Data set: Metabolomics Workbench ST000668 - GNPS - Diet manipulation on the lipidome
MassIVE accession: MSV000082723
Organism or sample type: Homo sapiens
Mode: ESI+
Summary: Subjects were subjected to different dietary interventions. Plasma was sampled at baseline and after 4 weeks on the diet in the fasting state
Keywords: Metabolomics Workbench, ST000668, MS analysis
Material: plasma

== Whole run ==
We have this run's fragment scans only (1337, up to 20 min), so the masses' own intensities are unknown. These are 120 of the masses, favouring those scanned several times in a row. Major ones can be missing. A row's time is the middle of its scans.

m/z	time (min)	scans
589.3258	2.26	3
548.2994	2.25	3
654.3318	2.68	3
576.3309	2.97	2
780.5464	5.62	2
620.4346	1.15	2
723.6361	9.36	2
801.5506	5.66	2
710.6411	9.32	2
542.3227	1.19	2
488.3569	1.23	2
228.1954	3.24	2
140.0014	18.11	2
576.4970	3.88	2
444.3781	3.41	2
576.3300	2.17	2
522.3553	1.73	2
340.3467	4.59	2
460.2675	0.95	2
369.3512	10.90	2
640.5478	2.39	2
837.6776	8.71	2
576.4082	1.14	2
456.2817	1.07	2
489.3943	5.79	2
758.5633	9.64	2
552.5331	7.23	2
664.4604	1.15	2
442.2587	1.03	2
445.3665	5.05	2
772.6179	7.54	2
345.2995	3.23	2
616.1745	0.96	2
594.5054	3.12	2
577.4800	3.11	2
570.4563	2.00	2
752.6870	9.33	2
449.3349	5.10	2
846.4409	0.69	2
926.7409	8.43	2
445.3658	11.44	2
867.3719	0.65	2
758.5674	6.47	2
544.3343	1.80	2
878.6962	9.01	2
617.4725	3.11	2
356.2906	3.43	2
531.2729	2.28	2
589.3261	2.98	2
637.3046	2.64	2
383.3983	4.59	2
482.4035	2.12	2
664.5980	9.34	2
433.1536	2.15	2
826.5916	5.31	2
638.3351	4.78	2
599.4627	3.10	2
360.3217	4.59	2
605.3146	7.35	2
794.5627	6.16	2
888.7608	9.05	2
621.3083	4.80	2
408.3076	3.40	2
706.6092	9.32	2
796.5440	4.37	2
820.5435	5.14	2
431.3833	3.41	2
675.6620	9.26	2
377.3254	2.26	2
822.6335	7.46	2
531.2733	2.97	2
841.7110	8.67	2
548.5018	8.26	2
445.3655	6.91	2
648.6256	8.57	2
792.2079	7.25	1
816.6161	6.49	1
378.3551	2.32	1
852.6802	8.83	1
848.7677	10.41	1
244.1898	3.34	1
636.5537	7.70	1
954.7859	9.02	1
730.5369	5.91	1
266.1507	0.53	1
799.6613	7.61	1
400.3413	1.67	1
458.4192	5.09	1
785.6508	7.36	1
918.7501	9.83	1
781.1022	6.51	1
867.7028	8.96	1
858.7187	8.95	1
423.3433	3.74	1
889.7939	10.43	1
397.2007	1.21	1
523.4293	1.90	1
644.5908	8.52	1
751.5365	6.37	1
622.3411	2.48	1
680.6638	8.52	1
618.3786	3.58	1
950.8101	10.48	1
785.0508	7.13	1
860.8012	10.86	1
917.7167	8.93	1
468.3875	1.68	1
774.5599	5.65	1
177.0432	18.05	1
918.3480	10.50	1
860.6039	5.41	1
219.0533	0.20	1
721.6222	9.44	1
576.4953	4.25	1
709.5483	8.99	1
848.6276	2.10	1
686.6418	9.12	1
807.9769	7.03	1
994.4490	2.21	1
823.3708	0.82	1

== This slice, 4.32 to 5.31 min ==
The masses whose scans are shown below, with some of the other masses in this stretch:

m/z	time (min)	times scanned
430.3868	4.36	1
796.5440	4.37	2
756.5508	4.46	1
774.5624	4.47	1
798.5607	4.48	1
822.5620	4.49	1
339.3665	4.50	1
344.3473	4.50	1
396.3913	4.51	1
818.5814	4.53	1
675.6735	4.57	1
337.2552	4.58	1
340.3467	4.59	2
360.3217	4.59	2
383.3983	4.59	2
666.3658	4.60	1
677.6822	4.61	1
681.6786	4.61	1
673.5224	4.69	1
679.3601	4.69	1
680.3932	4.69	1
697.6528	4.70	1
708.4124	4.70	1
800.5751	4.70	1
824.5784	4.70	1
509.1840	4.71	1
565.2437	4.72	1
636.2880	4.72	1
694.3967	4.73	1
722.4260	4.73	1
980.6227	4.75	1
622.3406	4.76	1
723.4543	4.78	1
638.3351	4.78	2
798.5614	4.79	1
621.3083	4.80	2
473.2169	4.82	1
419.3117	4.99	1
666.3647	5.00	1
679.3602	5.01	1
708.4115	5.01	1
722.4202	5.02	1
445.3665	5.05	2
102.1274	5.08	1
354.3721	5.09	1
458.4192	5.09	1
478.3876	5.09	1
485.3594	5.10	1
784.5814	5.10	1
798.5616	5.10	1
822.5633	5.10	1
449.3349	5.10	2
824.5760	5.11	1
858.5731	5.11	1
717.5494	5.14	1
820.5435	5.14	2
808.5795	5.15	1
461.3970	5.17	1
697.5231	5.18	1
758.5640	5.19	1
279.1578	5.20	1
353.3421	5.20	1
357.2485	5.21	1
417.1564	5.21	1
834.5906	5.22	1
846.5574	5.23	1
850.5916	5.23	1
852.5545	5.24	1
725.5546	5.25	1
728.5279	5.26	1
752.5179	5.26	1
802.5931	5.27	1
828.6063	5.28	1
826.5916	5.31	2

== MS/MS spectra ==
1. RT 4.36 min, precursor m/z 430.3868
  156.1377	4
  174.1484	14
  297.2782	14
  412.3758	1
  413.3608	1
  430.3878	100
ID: Likely formula C25H51NO4 ([M+H]+, ion C25H52NO4+). Estimated probability 0.98. Class: Fatty Acyls.
Fragment ions: 156.1377 = C9H18NO+; 174.1484 = C9H20NO2+; 297.2782 = C19H37O2+ (loss of C6H15NO2); 413.3608 = C25H49O4+ (loss of NH3); 430.3878 = C25H52NO4+ precursor
Structure candidates for C25H51NO4 [M+H]+, most likely first: CCCCCCCCCCCCCCCC(=O)OC(C)CN(CC(C)O)CC(C)O (in silico) 17%; none of these 83%

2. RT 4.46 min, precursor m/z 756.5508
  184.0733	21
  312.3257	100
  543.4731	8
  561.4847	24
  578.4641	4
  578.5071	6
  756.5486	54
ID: Tentative composition C42H79NO8P+. Estimated probability 0.80. Class: Glycerophospholipids.
Fragment ions: 184.0733 = C5H15NO4P+; 312.3257 = C20H42NO+; 561.4847 = C36H65O4+ (loss of C6H14NO4P); 756.5486 = C42H79NO8P+ precursor

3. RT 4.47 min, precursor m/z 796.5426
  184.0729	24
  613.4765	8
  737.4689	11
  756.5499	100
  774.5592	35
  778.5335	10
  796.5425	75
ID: Neutral losses: H2O to 778.5335, C3H9N to 737.4689. No confident formula. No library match.

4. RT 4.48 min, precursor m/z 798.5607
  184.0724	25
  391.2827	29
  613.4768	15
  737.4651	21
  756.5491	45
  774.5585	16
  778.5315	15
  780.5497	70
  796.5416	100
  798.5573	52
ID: Neutral losses: H2O to 780.5497, C2H2O to 756.5491. No confident formula. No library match.

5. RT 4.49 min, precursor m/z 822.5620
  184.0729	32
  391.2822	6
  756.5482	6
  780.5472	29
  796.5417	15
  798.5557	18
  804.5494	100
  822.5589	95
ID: Tentatively the lipid PC 38:6;O (C46H80NO9P, [M+H]+). Estimated probability 0.60.
Fragment ions: 184.0729 = C5H15NO4P+; 391.2822 = C24H39O4+; 804.5494 = C46H79NO8P+ (loss of H2O); 822.5589 = C46H81NO9P+ precursor

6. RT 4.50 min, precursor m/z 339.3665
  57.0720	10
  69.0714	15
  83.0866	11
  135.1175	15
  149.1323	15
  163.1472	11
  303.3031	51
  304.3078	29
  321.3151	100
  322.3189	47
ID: Fragments with one fitting formula: 135.1175 C10H15+. No confident formula. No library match.

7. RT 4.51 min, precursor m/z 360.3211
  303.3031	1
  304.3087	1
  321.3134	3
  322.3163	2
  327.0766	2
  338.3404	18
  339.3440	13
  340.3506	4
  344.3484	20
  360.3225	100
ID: Tentative composition C22H43NNaO+. A better scan would help confirm this.

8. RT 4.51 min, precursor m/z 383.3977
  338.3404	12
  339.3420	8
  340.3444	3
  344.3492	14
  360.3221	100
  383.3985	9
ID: The ion is C24H51N2O+. A better scan would help confirm this. Much of the strong signal is not assigned to this ion.

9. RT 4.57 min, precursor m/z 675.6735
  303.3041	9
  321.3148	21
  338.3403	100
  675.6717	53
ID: The ion is C44H87N2O2+. Estimated probability 0.98. Class: Fatty Acyls.
Fragment ions: 303.3041 = C22H39+; 321.3148 = C22H41O+; 338.3403 = C22H44NO+; 675.6717 = C44H87N2O2+ precursor

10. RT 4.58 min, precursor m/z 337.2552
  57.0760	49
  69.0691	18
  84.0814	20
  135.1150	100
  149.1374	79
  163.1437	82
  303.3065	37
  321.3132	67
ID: Fragments with one fitting formula: 163.1437 C7H19N2O2+, 84.0814 C5H10N+, 69.0691 C5H9+. No confident formula. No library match.

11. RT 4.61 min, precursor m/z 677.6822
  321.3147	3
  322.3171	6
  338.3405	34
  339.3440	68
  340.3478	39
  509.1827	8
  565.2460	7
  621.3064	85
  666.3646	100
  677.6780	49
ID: Tentative composition C44H87N2O2+. The selected precursor is its M+2 isotope peak.

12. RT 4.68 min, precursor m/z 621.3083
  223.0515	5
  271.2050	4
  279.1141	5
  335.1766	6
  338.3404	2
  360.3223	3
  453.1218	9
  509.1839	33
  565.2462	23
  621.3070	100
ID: Likely formula C33H50O7P2 ([M+H]+, ion C33H51O7P2+). Estimated probability 0.93. Class: Benzene and substituted derivatives.
Fragment ions: 223.0515 = C11H12O3P+; 271.2050 = C19H27O+; 279.1141 = C15H20O3P+; 335.1766 = C19H28O3P+; 453.1218 = C21H27O7P2+ (loss of C12H24); 509.1839 = C25H35O7P2+ (loss of C8H16); 565.2462 = C29H43O7P2+ (loss of C4H8); 621.3070 = C33H51O7P2+ precursor

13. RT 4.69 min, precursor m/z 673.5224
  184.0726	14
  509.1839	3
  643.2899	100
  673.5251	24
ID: Tentative composition C37H74N2O6P+. Much of the strong signal is not assigned to this ion.

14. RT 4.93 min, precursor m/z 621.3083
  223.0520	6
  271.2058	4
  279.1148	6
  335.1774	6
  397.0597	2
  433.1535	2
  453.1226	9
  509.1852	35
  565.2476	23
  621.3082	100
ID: Likely formula C33H50O7P2 ([M+H]+, ion C33H51O7P2+). Estimated probability 0.93. Class: Benzene and substituted derivatives.
Fragment ions: 223.0520 = C11H12O3P+; 271.2058 = C19H27O+; 279.1148 = C15H20O3P+; 397.0597 = C17H19O7P2+; 433.1535 = C19H31O7P2+ (loss of C14H20); 453.1226 = C21H27O7P2+ (loss of C12H24); 509.1852 = C25H35O7P2+ (loss of C8H16); 565.2476 = C29H43O7P2+ (loss of C4H8); 621.3082 = C33H51O7P2+ precursor

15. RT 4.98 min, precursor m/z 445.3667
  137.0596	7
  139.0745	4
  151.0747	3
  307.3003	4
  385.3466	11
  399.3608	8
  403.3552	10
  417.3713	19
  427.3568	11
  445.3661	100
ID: The ion is C29H49O3+. Estimated probability 0.97.
Fragment ions: 137.0596 = C8H9O2+; 139.0745 = C8H11O2+; 151.0747 = C9H11O2+; 307.3003 = C21H39O+ (loss of C8H10O2); 385.3466 = C27H45O+ (loss of C2H4O2); 399.3608 = C28H47O+ (loss of CH2O2); 403.3552 = C27H47O2+ (loss of C2H2O); 417.3713 = C28H49O2+ (loss of CO); 427.3568 = C29H47O2+ (loss of H2O); 445.3661 = C29H49O3+ precursor

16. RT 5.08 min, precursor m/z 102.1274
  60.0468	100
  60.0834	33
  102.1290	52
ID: Tentative composition C6H16N+. Much of the strong signal is not assigned to this ion.

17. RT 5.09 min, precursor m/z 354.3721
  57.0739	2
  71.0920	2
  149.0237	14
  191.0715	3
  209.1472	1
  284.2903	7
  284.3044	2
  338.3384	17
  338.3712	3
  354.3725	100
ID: Tentative composition C23H48NO+. A better scan would help confirm this.

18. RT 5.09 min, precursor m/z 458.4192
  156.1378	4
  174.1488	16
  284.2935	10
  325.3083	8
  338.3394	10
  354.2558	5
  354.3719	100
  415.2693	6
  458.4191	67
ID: Tentative composition C27H56NO4+. Estimated probability 0.58.
Fragment ions: 156.1378 = C9H18NO+; 174.1488 = C9H20NO2+; 284.2935 = C18H38NO+ (loss of C9H18O3); 325.3083 = C21H41O2+ (loss of C6H15NO2); 354.3719 = C23H48NO+ (loss of C4H8O3); 458.4191 = C27H56NO4+ precursor

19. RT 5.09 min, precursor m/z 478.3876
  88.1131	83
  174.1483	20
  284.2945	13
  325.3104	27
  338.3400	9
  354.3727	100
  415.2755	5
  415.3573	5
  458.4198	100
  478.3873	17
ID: The ion is C29H52NO4+. A better scan would help confirm this.

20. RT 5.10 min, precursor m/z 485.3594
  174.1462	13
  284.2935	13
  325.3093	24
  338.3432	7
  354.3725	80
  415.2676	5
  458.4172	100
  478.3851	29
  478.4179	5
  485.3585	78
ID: Tentative composition C29H50NaO4+. This ion alone may not settle the call. Much of the strong signal is not assigned to this ion.

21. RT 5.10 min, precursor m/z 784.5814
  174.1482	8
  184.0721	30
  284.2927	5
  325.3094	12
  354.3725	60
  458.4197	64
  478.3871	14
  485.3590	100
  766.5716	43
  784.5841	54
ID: Likely formula C44H82NO8P ([M+H]+, ion C44H83NO8P+). Estimated probability 0.71.
Fragment ions: 174.1482 = C9H20NO2+; 325.3094 = C21H41O2+; 354.3725 = C23H48NO+; 458.4197 = C27H56NO4+; 478.3871 = C29H52NO4+; 485.3590 = C24H54O7P+; 766.5716 = C44H81NO7P+ (loss of H2O); 784.5841 = C44H83NO8P+ precursor

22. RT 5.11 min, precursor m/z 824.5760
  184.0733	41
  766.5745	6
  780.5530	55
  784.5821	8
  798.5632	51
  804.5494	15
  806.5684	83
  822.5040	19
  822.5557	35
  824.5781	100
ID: Likely formula C46H82NO9P ([M+H]+, ion C46H83NO9P+). Estimated probability 0.87. Class: Glycerophospholipids.
Fragment ions: 184.0733 = C5H15NO4P+; 766.5745 = C44H81NO7P+ (loss of C2H2O2); 780.5530 = C44H79NO8P+ (loss of C2H4O); 798.5632 = C44H81NO9P+ (loss of C2H2); 806.5684 = C46H81NO8P+ (loss of H2O); 824.5781 = C46H83NO9P+ precursor

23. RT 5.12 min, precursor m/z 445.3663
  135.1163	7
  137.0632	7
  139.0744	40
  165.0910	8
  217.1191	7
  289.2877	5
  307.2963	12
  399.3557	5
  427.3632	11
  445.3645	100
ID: Tentative composition C29H49O3+. A better scan would help confirm this. Estimated probability 0.71.
Fragment ions: 135.1163 = C10H15+; 139.0744 = C8H11O2+; 165.0910 = C10H13O2+; 289.2877 = C21H37+ (loss of C8H12O3); 445.3645 = C29H49O3+ precursor
Structure candidates for C29H48O3 [M+H]+, most likely first: CC(=O)OC1CC2CCC3C4CCC(C(C)CCCC(C)C)C4(C)CCC3C2(C)C2OC12 6%; Cc1c(C)c2c(c(C)c1O)C(=O)CC(C)(CCCC(C)CCCC(C)CCCC(C)C)O2 5%; none of these 89%

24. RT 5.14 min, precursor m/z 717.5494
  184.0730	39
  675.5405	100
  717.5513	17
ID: Likely formula C39H77N2O7P ([M+H]+, ion C39H78N2O7P+). Estimated probability 0.79.
Fragment ions: 184.0730 = C5H15NO4P+; 675.5405 = C37H76N2O6P+ (loss of C2H2O); 717.5513 = C39H78N2O7P+ precursor

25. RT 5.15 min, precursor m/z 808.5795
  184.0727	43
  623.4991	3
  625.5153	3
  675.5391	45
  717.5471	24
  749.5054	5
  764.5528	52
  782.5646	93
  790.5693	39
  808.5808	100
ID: Tentatively the lipid PC 38:5 (C46H82NO8P, [M+H]+). A better scan would help confirm this. Estimated probability 0.52.
Fragment ions: 184.0727 = C5H15NO4P+; 717.5471 = C43H76NO5P+•; 782.5646 = C44H81NO8P+ (loss of C2H2); 808.5808 = C46H83NO8P+ precursor

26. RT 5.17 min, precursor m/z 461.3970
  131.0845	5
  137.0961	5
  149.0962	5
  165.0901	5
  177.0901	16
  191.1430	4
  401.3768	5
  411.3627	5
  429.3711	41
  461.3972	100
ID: Likely formula C30H52O3 ([M+H]+, ion C30H53O3+). Estimated probability 0.92. Class: Prenol lipids.
Fragment ions: 131.0845 = C10H11+; 137.0961 = C9H13O+; 149.0962 = C10H13O+; 165.0901 = C10H13O2+; 177.0901 = C11H13O2+; 191.1430 = C13H19O+; 401.3768 = C28H49O+ (loss of C2H4O2); 411.3627 = C29H47O+; 429.3711 = C29H49O2+ (loss of CH4O); 461.3972 = C30H53O3+ precursor
Structure candidates for C30H52O3 [M+H]+, most likely first: COC12OC(C)(CCCC(C)CCCC(C)CCCC(C)C)CCC1=C(C)C(=O)C(C)=C2C 23%; COCc1c(C)c(C)c(O)c2c1OC(C)(CCCC(C)CCCC(C)CCCC(C)C)CC2 11%; COCc1c(C)c2c(c(C)c1O)CCC(C)(CCCC(C)CCCC(C)CCCC(C)C)O2 6%; COC1Cc2c(C)c(O)c(C)c(C)c2OC1(C)CCCC(C)CCCC(C)CCCC(C)C 6%; COC(C)(CCCC(C)CCCC(C)CCCC(C)C)CCC1=C(C)C(=O)C(C)=C(C)C1=O 6%; none of these 48%

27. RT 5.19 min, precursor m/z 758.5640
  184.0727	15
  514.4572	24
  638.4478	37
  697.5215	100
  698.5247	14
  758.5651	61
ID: Tentative composition C42H81NO8P+. A better scan would help confirm this.

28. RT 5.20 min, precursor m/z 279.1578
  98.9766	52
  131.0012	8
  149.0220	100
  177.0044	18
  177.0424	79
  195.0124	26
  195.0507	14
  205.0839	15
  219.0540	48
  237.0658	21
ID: The ion is C16H23O4+. Possibly formed in the source. Much of the strong signal is not assigned to this ion.

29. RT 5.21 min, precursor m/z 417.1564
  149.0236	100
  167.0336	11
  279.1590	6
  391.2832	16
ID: Tentative composition C19H31O6P2+. A better scan would help confirm this. Estimated probability 0.69.
Fragment ions: 149.0236 = C8H5O3+
Structure candidates for C19H30O6P2 [M+H]+, most likely first: CC(C)(C)c1ccc(OP2OCC3(COP(O)OC3)CO2)c(C(C)(C)C)c1 25%; none of these 75%

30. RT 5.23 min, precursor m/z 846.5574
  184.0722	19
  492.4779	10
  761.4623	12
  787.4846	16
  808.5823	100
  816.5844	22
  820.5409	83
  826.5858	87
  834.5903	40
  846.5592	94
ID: Tentative composition C46H82NNaO9P+. A better scan would help confirm this. Much of the strong signal is not assigned to this ion.

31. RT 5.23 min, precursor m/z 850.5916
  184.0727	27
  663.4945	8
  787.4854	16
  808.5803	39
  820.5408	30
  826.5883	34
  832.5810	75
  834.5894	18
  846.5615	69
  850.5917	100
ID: Tentative composition C48H85NO9P+. A better scan would help confirm this.

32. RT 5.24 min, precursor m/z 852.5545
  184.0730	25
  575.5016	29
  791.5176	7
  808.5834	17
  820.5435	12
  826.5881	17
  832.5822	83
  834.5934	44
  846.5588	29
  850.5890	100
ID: Tentative composition C43H83NO13P+. Much of the strong signal is not assigned to this ion.

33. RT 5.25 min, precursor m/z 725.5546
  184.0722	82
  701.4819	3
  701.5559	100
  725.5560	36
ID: Formula candidates: C39H79N2NaO6P+ 0.22. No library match.

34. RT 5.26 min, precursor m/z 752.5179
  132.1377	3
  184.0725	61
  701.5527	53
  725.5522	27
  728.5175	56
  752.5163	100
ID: Fragments are those of a phosphatidylcholine. Mass fits PC 34:5, C42H74NO8P, as [M+H]+. Sum composition; the individual chains are not resolved.
Fragment ions: 132.1377 = C7H18NO+; 184.0725 = C5H15NO4P+; 752.5163 = C42H75NO8P+ precursor

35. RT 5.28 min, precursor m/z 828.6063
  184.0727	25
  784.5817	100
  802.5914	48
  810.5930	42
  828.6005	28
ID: Tentative composition C46H87NO9P+. This ion alone may not settle the call. Estimated probability 0.80.
Fragment ions: 184.0727 = C5H15NO4P+; 784.5817 = C44H83NO8P+ (loss of C2H4O); 802.5914 = C44H85NO9P+ (loss of C2H2)

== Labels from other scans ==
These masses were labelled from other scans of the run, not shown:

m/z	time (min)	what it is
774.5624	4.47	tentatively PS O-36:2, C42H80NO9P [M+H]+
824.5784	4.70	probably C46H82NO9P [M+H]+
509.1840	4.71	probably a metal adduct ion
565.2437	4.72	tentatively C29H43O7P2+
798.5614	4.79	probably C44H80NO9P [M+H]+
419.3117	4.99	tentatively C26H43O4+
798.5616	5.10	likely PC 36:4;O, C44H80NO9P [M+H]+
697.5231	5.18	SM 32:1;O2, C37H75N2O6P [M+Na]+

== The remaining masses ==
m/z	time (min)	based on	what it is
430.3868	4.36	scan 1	probably C25H51NO4 [M+H]+
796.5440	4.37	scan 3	no label
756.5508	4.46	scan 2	tentatively C42H79NO8P+
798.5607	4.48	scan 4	no label
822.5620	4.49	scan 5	tentatively PC 38:6;O, C46H80NO9P [M+H]+
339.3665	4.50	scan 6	no label
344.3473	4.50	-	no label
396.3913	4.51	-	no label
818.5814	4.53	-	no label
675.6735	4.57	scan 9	C44H87N2O2+
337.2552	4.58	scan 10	no label
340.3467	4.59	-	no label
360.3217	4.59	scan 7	tentatively C22H43NNaO+
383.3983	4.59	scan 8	probably C24H51N2O+ (the spectrum may be mixed)
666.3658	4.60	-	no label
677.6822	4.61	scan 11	perhaps an isotope peak of C44H87N2O2+
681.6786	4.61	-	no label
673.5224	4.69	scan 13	tentatively C37H74N2O6P+ (the spectrum may be mixed)
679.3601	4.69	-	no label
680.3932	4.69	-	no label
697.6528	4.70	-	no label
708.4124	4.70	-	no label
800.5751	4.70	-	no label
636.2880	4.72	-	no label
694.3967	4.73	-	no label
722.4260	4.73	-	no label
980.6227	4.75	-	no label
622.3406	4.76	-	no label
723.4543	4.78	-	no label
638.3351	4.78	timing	probably [M+NH4]+ of the molecule that gives 621.3083 (C33H50O7P2)
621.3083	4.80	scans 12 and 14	probably C33H50O7P2 [M+H]+
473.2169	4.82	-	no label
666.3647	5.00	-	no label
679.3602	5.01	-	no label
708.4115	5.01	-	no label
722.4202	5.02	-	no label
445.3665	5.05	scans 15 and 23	C29H49O3+
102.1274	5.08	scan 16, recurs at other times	tentatively C6H16N+ (the spectrum may be mixed) (perhaps background, or a peak's tail)
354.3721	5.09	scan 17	tentatively C23H48NO+
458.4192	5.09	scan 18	tentatively C27H56NO4+
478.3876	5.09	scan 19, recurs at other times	probably C29H52NO4+ (perhaps background, or a peak's tail)
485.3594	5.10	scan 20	tentatively C29H50NaO4+ (the spectrum may be mixed)
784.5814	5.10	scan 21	probably C44H82NO8P [M+H]+
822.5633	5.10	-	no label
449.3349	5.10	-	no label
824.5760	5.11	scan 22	probably C46H82NO9P [M+H]+
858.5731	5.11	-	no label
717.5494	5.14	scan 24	probably C39H77N2O7P [M+H]+
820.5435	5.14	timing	probably [M+Na]+ of the molecule that gives 798.5616 (likely PC 36:4;O)
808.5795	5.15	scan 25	tentatively PC 38:5, C46H82NO8P [M+H]+
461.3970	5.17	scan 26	probably C30H52O3 [M+H]+
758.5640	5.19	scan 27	tentatively C42H81NO8P+
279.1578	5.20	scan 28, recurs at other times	probably C16H23O4+ (the spectrum may be mixed) (perhaps background, or a peak's tail)
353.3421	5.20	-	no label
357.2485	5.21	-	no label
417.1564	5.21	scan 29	tentatively C19H31O6P2+
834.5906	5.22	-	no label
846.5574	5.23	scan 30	tentatively C46H82NNaO9P+ (the spectrum may be mixed)
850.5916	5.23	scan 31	tentatively C48H85NO9P+
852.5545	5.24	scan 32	tentatively C43H83NO13P+ (the spectrum may be mixed)
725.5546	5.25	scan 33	no label
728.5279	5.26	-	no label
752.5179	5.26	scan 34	PC 34:5, C42H74NO8P [M+H]+
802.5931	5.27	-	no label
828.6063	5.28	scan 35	tentatively C46H87NO9P+
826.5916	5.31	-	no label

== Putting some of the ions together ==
- At 4.80 min, 2 masses probably come from one molecule, C33H50O7P2: 621.3083 [M+H]+ and 638.3351 [M+NH4]+.
- At 5.10 min, 2 masses probably come from one molecule, likely PC 36:4;O (C44H80NO9P): 798.5616 [M+H]+ and 820.5435 [M+Na]+.